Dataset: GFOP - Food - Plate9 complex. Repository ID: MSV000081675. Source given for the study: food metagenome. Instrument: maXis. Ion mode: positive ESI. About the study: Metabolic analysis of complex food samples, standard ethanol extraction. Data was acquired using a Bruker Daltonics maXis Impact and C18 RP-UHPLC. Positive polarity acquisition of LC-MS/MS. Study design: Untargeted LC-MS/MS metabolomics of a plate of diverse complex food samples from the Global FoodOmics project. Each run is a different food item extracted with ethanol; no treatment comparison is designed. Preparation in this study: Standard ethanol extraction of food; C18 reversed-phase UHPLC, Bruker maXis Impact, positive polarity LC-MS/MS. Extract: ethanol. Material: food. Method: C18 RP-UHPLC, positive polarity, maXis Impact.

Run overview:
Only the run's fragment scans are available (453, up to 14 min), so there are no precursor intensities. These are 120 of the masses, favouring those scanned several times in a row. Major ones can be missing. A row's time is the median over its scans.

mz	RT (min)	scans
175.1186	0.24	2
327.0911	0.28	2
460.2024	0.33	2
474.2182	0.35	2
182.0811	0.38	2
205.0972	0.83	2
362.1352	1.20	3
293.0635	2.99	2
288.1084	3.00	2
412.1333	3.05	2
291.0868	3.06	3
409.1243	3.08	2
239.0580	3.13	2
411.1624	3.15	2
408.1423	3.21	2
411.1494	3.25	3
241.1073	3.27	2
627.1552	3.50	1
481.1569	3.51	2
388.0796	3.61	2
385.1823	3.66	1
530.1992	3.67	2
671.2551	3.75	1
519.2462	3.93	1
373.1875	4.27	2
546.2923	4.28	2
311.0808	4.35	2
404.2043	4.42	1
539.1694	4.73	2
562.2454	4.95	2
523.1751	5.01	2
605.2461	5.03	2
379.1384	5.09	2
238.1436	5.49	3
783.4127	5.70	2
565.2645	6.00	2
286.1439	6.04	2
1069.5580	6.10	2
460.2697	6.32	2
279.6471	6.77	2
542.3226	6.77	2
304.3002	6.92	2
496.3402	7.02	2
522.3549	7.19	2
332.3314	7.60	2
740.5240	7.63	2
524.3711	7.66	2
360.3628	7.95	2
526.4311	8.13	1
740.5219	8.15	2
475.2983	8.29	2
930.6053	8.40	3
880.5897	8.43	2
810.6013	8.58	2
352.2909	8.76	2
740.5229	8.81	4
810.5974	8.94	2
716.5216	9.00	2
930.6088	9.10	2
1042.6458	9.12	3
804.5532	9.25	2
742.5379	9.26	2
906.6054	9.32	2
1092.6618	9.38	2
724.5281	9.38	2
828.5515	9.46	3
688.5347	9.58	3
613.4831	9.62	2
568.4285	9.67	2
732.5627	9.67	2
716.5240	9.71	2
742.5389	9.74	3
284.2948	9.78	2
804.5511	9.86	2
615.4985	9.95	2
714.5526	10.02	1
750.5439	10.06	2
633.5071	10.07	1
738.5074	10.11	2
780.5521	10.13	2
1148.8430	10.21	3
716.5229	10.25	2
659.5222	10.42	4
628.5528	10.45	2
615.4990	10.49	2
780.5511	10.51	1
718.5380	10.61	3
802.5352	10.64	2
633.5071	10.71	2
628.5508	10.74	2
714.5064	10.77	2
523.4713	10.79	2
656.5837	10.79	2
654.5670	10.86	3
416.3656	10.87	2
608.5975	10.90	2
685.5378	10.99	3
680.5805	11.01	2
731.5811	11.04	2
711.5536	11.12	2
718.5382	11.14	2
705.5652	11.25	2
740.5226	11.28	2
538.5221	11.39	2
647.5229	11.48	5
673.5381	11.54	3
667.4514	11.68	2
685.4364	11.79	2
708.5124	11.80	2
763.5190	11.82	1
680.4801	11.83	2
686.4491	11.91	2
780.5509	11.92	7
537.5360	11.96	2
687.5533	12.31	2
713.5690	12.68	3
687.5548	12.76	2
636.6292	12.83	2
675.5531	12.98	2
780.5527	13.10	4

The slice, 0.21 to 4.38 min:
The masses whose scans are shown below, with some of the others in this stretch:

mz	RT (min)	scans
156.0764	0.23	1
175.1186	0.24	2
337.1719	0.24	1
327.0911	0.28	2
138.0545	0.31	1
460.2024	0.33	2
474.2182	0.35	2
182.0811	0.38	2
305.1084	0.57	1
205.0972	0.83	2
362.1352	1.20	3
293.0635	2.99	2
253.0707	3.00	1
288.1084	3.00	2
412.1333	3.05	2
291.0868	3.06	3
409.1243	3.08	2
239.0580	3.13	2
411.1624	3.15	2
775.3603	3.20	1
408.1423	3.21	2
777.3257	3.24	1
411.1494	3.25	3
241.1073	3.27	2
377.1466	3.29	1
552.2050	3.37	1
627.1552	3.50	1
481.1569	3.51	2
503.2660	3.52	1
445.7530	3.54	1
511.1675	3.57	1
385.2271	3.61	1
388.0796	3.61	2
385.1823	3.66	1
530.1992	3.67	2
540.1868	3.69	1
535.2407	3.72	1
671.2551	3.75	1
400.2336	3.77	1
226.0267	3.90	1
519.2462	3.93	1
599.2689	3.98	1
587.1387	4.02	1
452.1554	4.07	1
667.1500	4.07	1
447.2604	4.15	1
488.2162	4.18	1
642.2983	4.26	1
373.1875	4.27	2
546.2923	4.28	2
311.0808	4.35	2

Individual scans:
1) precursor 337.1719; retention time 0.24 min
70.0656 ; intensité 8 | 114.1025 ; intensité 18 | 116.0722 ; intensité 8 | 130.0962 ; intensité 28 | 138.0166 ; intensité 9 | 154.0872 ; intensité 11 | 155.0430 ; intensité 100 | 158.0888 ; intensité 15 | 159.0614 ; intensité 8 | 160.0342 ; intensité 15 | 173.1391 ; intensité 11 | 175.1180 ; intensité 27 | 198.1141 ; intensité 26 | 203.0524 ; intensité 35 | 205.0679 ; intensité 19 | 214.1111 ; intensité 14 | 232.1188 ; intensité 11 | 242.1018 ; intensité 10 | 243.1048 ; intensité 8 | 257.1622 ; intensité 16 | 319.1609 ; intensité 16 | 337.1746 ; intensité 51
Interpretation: Mass differences fit H2O to 319.1609, C6H10O5 to 175.1180. By mass alone: 70.0656 C4H8N+.

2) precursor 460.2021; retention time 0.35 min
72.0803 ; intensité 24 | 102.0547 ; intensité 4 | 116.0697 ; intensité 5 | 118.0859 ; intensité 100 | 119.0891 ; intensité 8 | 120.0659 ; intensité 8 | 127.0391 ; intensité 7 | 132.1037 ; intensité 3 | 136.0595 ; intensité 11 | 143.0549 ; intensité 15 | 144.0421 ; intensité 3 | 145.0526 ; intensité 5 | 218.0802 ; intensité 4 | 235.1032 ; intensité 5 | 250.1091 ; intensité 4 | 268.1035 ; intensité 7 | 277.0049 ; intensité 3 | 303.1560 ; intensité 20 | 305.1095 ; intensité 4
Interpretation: By mass alone: 127.0391 C6H7O3+, 120.0659 C4H10NO3+, 118.0859 C5H12NO2+, 116.0697 C5H10NO2+, 72.0803 C4H10N+.

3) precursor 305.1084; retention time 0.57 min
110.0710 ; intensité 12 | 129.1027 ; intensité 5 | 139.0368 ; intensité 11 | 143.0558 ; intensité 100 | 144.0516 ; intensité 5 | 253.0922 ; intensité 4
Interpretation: [M+H]+ of C10H16N4O7; a weak lead is Vicine, Nc1nc(N)c(OC2OC(CO)C(O)C(O)C2O)c(=O)[nH]1 or something close to it.
Peak assignments: 143.0558: C4H7N4O2+ | 139.0368: C5H5N3O2+• | 129.1027: C6H13N2O+ | 110.0710: C5H8N3+

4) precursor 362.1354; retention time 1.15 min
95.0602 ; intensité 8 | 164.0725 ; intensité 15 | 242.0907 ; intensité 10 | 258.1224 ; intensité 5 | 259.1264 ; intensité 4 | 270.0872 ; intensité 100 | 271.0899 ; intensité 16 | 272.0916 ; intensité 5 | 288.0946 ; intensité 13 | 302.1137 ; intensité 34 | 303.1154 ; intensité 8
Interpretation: Ion C17H20N3O6+, likely [M+H]+ of C17H19N3O6; structure open.
Peak assignments: 302.1137: C15H16N3O4+ (C2H4O2 lost) | 270.0872: C14H12N3O3+ (C3H8O3 lost) | 258.1224: C14H16N3O2+ | 242.0907: C13H12N3O2+ | 95.0602: C5H7N2+
Chance of each structure for C17H19N3O6 [M+H]+: 0.18 CON=C(C)c1cccc(Oc2nc(OC)cc(OC)n2)c1C(=O)OC | 0.03 COC(=O)CC1(C(=O)OC)NC(c2cccnc2)C2C(=O)N(C)C(=O)C21 | 0.79 something else

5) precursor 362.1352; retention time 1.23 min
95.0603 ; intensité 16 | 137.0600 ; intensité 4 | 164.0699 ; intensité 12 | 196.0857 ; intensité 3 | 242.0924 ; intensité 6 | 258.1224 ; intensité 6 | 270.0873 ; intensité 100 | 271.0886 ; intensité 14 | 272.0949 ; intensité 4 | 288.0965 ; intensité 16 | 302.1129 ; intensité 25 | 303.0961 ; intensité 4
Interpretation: Ion C17H20N3O6+, likely [M+H]+ of C17H19N3O6; structure open.
Peak assignments: 302.1129: C15H16N3O4+ (C2H4O2 lost) | 288.0965: C14H14N3O4+ (C3H6O2 lost) | 270.0873: C14H12N3O3+ (C3H8O3 lost) | 258.1224: C14H16N3O2+ | 242.0924: C13H12N3O2+ | 164.0699: C9H10NO2+ | 137.0600: C8H9O2+ | 95.0603: C5H7N2+
Chance of each structure for C17H19N3O6 [M+H]+: 0.18 CON=C(C)c1cccc(Oc2nc(OC)cc(OC)n2)c1C(=O)OC | 0.03 COC(=O)CC1(C(=O)OC)NC(c2cccnc2)C2C(=O)N(C)C(=O)C21 | 0.79 something else

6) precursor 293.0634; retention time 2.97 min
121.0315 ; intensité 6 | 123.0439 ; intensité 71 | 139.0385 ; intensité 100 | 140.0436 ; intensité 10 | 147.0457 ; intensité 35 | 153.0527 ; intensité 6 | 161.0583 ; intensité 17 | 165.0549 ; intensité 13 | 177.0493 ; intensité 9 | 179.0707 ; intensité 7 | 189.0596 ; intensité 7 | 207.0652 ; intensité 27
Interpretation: Ion C12H14NaO7+, likely [M+Na]+ of C12H14O7; structure open. Another ion of the same compound would help confirm this.
Peak assignments: 207.0652: C11H11O4+ (CH3NaO3 lost) | 179.0707: C10H11O3+ | 165.0549: C9H9O3+ | 161.0583: C10H9O2+ | 153.0527: C6H10NaO3+ | 139.0385: C7H7O3+ | 123.0439: C7H7O2+

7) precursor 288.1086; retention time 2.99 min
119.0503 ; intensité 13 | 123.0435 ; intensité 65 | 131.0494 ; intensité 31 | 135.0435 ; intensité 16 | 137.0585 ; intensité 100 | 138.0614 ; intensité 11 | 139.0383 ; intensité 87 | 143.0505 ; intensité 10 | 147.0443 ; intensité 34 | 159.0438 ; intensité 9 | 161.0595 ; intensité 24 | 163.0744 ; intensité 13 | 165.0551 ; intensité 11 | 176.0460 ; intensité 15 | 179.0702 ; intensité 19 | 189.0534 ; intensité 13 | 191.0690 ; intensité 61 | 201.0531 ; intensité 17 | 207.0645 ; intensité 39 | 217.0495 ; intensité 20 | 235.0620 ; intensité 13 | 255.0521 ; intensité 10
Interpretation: Comes out with scan 6, and together they fit one molecule, C12H14O7, as [M+Na]+ there and [M+NH4]+ here. So this ion is probably C12H18NO7+.
Peak assignments: 217.0495: C12H9O4+ | 207.0645: C11H11O4+ | 191.0690: C11H11O3+ | 189.0534: C11H9O3+ | 179.0702: C10H11O3+ | 176.0460: C10H8O3+• | 165.0551: C9H9O3+ | 163.0744: C10H11O2+ | 161.0595: C10H9O2+ | 159.0438: C10H7O2+ | 147.0443: C9H7O2+ | 139.0383: C7H7O3+ | 137.0585: C8H9O2+ | 135.0435: C8H7O2+ | 131.0494: C9H7O+ | 123.0435: C7H7O2+

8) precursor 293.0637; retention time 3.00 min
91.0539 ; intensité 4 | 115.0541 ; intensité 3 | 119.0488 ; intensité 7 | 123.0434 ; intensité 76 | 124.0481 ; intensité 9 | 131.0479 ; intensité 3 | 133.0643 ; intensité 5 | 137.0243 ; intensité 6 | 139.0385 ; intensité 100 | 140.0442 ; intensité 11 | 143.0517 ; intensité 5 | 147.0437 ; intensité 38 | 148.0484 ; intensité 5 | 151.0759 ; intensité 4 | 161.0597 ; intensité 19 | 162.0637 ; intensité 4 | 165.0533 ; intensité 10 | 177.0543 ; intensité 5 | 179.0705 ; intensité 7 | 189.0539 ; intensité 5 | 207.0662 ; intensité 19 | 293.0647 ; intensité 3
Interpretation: Ion C12H14NaO7+, likely [M+Na]+ of C12H14O7; structure open. Another ion of the same compound would help confirm this.
Peak assignments: 293.0647: C12H14NaO7+ (precursor) | 189.0539: C11H9O3+ | 179.0705: C10H11O3+ | 177.0543: C10H9O3+ | 165.0533: C9H9O3+ | 161.0597: C10H9O2+ | 147.0437: C9H7O2+ | 139.0385: C7H7O3+ | 133.0643: C9H9O+ | 123.0434: C7H7O2+ | 119.0488: C8H7O+

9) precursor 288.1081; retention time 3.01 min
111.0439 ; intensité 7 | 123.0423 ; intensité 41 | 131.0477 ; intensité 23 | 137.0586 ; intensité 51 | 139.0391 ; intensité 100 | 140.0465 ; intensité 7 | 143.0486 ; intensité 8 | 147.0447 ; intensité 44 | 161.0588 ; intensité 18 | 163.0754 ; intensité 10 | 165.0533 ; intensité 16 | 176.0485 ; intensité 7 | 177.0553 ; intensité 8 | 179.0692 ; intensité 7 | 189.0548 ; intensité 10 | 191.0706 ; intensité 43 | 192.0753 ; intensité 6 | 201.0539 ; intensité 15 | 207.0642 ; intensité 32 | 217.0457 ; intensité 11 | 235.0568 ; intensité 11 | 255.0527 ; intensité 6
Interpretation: Comes out with scan 6, and the two masses fit one molecule, C12H14O7, as [M+Na]+ there and [M+NH4]+ here. So this ion is probably C12H18NO7+.
Peak assignments: 207.0642: C11H11O4+ | 191.0706: C11H11O3+ | 189.0548: C11H9O3+ | 179.0692: C10H11O3+ | 165.0533: C9H9O3+ | 163.0754: C10H11O2+ | 161.0588: C10H9O2+ | 143.0486: C10H7O+ | 139.0391: C7H7O3+ | 137.0586: C8H9O2+ | 111.0439: C6H7O2+

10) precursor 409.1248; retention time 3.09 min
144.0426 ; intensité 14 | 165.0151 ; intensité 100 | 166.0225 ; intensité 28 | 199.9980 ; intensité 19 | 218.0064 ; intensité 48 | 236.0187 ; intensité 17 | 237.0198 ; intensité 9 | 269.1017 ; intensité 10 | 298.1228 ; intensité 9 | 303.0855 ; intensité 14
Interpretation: Not annotated.

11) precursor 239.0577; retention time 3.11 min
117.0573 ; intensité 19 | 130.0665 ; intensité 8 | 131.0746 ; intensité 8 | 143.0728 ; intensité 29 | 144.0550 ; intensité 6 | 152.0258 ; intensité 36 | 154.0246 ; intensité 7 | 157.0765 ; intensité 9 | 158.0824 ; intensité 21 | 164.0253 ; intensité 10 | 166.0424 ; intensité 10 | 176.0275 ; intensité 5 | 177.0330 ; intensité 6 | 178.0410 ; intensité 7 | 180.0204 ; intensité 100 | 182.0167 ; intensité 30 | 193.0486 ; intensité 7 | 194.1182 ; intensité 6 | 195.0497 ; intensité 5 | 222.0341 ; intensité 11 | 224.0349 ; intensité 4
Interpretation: Ion C11H12ClN2O2+, likely [M+H]+ of C11H11ClN2O2; structure open. This scan alone may not settle the call.
Peak assignments: 180.0204: C9H7ClNO+ (C2H5NO lost) | 178.0410: C10H9ClN+ (CH3NO2 lost) | 164.0253: C9H7ClN+ (C2H5NO2 lost) | 158.0824: C10H10N2+• | 157.0765: C10H9N2+ (CH3ClO2 lost) | 152.0258: C8H7ClN+ (C3H5NO2 lost) | 143.0728: C10H9N+• | 117.0573: C8H7N+•
Chance of each structure for C11H11ClN2O2 [M+H]+: 0.13 NC(Cc1c[nH]c2c(Cl)cccc12)C(=O)O | 0.09 NC(Cc1c[nH]c2cc(Cl)ccc12)C(=O)O | 0.03 5-chloro-dl-tryptophan, NC(Cc1c[nH]c2ccc(Cl)cc12)C(=O)O | 0.03 2-amino-3-(4-chloro-1H-indol-3-yl)propanoic acid, NC(Cc1c[nH]c2cccc(Cl)c12)C(=O)O | 0.72 something else

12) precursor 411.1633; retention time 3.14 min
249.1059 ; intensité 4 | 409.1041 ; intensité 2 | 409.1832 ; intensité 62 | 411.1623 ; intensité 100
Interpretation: Ion formula probably C18H28NaO9+. This scan alone may not settle the call.

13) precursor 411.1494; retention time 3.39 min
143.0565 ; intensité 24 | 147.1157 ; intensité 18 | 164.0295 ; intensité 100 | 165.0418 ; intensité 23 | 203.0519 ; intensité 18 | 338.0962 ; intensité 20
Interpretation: Formula candidates: C21H23N4O3S+, score 0.13. By mass alone: 147.1157 C11H15+.

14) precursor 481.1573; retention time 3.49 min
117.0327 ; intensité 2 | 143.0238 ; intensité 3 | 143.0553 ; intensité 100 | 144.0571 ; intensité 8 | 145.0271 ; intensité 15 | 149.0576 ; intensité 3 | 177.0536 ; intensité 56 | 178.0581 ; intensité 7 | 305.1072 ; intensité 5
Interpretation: Ion C20H25N4O10+, likely [M+H]+ of C20H24N4O10; structure open. Likely class: Organooxygen compounds.
Peak assignments: 305.1072: C10H17N4O7+ | 177.0536: C10H9O3+ | 145.0271: C9H5O2+ | 143.0553: C4H7N4O2+

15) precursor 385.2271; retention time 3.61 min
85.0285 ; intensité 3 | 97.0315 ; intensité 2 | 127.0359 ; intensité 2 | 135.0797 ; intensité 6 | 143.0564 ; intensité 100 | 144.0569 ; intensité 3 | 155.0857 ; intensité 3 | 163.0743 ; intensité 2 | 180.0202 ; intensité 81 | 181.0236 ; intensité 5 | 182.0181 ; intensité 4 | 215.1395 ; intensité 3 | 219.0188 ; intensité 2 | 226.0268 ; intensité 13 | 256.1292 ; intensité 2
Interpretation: Formula candidates: C18H33N4O3S+, score 0.14.

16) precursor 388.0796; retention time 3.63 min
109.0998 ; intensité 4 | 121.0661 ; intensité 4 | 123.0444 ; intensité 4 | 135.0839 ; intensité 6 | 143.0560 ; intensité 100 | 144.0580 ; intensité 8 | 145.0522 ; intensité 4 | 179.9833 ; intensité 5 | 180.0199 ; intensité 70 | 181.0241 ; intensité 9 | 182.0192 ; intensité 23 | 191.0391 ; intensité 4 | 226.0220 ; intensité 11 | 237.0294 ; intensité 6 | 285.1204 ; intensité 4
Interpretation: Not annotated.

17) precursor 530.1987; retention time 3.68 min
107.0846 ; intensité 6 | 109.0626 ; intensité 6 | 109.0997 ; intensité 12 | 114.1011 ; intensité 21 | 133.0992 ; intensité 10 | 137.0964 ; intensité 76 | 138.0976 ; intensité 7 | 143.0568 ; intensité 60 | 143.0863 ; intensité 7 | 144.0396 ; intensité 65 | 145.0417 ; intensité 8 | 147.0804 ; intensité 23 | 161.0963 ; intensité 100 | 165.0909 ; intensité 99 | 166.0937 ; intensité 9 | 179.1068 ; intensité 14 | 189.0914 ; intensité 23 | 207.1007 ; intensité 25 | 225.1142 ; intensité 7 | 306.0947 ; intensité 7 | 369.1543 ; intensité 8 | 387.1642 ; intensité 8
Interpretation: By mass alone: 137.0964 C9H13O+, 107.0846 C8H11+.

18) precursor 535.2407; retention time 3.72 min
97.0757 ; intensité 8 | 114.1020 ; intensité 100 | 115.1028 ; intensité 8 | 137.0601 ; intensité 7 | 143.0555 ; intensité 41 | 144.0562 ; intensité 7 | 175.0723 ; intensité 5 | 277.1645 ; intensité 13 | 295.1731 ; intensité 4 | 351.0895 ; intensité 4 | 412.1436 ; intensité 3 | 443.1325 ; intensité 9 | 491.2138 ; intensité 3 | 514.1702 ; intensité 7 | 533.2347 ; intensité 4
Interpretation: By mass alone: 137.0601 C8H9O2+, 114.1020 C5H12N3+, 97.0757 C5H9N2+.

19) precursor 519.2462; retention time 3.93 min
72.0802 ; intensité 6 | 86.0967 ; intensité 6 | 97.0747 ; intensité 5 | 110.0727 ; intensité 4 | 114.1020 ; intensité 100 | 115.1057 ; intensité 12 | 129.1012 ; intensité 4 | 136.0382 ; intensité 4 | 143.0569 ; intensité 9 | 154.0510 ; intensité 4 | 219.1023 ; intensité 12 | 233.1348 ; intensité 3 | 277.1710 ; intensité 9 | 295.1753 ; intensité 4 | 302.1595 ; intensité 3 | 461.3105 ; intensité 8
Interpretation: By mass alone: 114.1020 C5H12N3+, 86.0967 C5H12N+, 72.0802 C4H10N+.

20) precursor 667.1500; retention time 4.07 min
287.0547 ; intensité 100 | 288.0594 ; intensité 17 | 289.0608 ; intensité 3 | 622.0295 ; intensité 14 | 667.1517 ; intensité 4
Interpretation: [M+H]+ of C29H30O18; a weak lead is Luteolin 7-O-(2-apiosyl-6-malonyl)-glucoside, O=C(O)CC(=O)OCC1OC(Oc2cc(O)c3c(=O)cc(-c4ccc(O)c(O)c4)oc3c2)C(OC2OCC(O)(CO)C2O)C(O)C1O or something close to it. Likely class: Flavonoids.
Peak assignments: 667.1517: C29H31O18+ (precursor) | 287.0547: C15H11O6+
Chance of each structure: 0.32 Luteolin 7-O-(2-apiosyl-6-malonyl)-glucoside, O=C(O)CC(=O)OCC1OC(Oc2cc(O)c3c(=O)cc(-c4ccc(O)c(O)c4)oc3c2)C(OC2OCC(O)(CO)C2O)C(O)C1O as [M+H]+ | 0.08 Cyanidin 3-(6''-malonylsambubioside), O=C(O)CC(=O)OCC1OC(Oc2cc3c(O)cc(O)cc3[o+]c2-c2ccc(O)c(O)c2)C(OC2OCC(O)C(O)C2O)C(O)C1O as [M]+ | 0.60 something else

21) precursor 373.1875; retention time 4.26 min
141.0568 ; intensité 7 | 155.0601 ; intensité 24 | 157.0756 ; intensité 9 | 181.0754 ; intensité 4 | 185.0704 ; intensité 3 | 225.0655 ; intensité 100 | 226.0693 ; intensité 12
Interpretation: Formula candidates: C19H25N4O4+, score 0.67. The first would be C19H24N4O4 as [M+H]+. Assuming C19H25N4O4+: assigned product ions: 225.0655 C13H9N2O2+, 181.0754 C12H9N2+, 157.0756 C10H9N2+, 155.0601 C10H7N2+.

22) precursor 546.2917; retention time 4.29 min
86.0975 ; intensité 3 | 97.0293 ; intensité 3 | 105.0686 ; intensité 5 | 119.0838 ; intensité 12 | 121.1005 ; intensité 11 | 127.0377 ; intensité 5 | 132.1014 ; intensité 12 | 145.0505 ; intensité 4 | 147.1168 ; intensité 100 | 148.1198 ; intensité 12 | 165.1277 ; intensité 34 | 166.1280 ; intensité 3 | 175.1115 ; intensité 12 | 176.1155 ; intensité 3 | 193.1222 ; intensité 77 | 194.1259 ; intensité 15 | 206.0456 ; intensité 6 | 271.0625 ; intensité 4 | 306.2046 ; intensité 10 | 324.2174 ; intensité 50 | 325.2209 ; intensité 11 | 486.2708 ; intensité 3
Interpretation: Ion C26H44NO11+, likely [M+H]+ of C26H43NO11; structure open.
Peak assignments: 324.2174: C18H30NO4+ | 306.2046: C18H28NO3+ | 193.1222: C12H17O2+ | 175.1115: C12H15O+ | 165.1277: C11H17O+ | 147.1168: C11H15+ | 132.1014: C6H14NO2+ | 127.0377: C6H7O3+ | 121.1005: C9H13+ | 105.0686: C8H9+

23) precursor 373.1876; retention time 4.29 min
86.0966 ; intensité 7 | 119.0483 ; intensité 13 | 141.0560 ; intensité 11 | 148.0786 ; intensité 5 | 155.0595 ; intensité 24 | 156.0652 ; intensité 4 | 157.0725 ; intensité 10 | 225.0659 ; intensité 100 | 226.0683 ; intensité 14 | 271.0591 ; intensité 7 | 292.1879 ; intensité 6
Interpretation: Formula candidates: C19H25N4O4+, score 0.37. By mass alone: 86.0966 C5H12N+.

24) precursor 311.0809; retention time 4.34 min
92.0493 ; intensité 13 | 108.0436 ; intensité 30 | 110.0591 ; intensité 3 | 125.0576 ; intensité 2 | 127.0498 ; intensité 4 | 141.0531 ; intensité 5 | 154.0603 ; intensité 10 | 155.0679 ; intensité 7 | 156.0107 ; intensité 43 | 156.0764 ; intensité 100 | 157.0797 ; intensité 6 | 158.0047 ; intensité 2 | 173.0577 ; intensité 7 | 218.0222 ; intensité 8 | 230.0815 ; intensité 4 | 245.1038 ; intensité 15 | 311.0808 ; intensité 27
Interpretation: Likely Sulfadimethoxine, COc1cc(NS(=O)(=O)c2ccc(N)cc2)nc(OC)n1 (C12H14N4O4S, [M+H]+). Likely class: Benzene and substituted derivatives.
Peak assignments: 311.0808: C12H15N4O4S+ (precursor) | 245.1038: C12H13N4O2+ (H2O2S lost) | 218.0222: C6H8N3O4S+ (piece *S(=O)(=O)Nc1cc(OC)nc(OC)n1) | 156.0764: C6H10N3O2+ (piece *Nc1cc(OC)nc(OC)n1) | 156.0107: C6H6NO2S+ (piece *S(=O)(=O)c1ccc(N)cc1) | 154.0603: C6H8N3O2+ (piece *Nc1cc(OC)nc(OC)n1) | 108.0436: C6H6NO+ | 92.0493: C6H6N+ (piece *c1ccc(N)cc1)
Chance of each structure for C12H14N4O4S [M+H]+: 0.79 Sulfadimethoxine, COc1cc(NS(=O)(=O)c2ccc(N)cc2)nc(OC)n1 | 0.09 sulphamoprine, COc1cc(OC)nc(NS(=O)(=O)c2ccc(N)cc2)n1 | 0.05 Sulfadoxine, COc1ncnc(NS(=O)(=O)c2ccc(N)cc2)c1OC | 0.07 something else

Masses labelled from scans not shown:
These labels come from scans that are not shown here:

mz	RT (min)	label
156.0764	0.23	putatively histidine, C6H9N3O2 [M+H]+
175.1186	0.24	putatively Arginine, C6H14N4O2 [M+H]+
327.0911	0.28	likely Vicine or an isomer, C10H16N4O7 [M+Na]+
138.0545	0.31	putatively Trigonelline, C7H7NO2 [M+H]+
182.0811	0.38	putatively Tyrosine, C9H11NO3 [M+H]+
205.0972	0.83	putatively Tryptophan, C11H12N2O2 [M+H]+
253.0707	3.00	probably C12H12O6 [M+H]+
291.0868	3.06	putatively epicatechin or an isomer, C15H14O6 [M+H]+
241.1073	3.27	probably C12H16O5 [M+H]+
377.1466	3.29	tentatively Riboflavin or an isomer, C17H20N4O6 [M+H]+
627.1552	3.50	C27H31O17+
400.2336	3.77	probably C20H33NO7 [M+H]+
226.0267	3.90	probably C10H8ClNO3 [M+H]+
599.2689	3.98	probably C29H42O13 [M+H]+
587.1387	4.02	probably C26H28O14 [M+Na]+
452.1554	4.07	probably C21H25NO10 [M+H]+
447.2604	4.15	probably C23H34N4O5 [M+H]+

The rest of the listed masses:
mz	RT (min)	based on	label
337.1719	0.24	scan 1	unknown
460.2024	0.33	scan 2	unknown
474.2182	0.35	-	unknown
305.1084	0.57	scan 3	tentatively Vicine or an isomer, C10H16N4O7 [M+H]+
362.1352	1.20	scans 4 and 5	probably C17H19N3O6 [M+H]+
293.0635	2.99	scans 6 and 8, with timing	probably [M+Na]+ of the molecule that gives 288.1084 (C12H14O7)
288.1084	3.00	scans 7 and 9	probably C12H14O7 [M+NH4]+
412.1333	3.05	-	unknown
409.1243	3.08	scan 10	unknown
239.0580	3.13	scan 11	probably C11H11ClN2O2 [M+H]+
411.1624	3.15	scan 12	tentatively C18H28NaO9+
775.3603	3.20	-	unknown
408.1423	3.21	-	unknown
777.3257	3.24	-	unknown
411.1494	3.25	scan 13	unknown
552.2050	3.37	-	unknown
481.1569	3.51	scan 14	probably C20H24N4O10 [M+H]+
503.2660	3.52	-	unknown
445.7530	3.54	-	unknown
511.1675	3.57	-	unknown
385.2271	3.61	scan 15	unknown
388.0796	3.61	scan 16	unknown
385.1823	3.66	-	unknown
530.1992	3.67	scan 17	unknown
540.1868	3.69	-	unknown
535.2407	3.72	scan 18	unknown
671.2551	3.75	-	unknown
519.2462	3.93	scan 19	unknown
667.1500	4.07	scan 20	tentatively Luteolin 7-O-(2-apiosyl-6-malonyl)-glucoside or an isomer, C29H30O18 [M+H]+
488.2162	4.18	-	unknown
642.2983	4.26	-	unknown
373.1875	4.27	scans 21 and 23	unknown
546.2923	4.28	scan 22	probably C26H43NO11 [M+H]+
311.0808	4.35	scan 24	likely Sulfadimethoxine, C12H14N4O4S [M+H]+, often an added standard

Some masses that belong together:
- At 3.00 min, 2 masses probably come from one molecule, C12H14O7: 288.1084 [M+NH4]+ and 293.0635 [M+Na]+.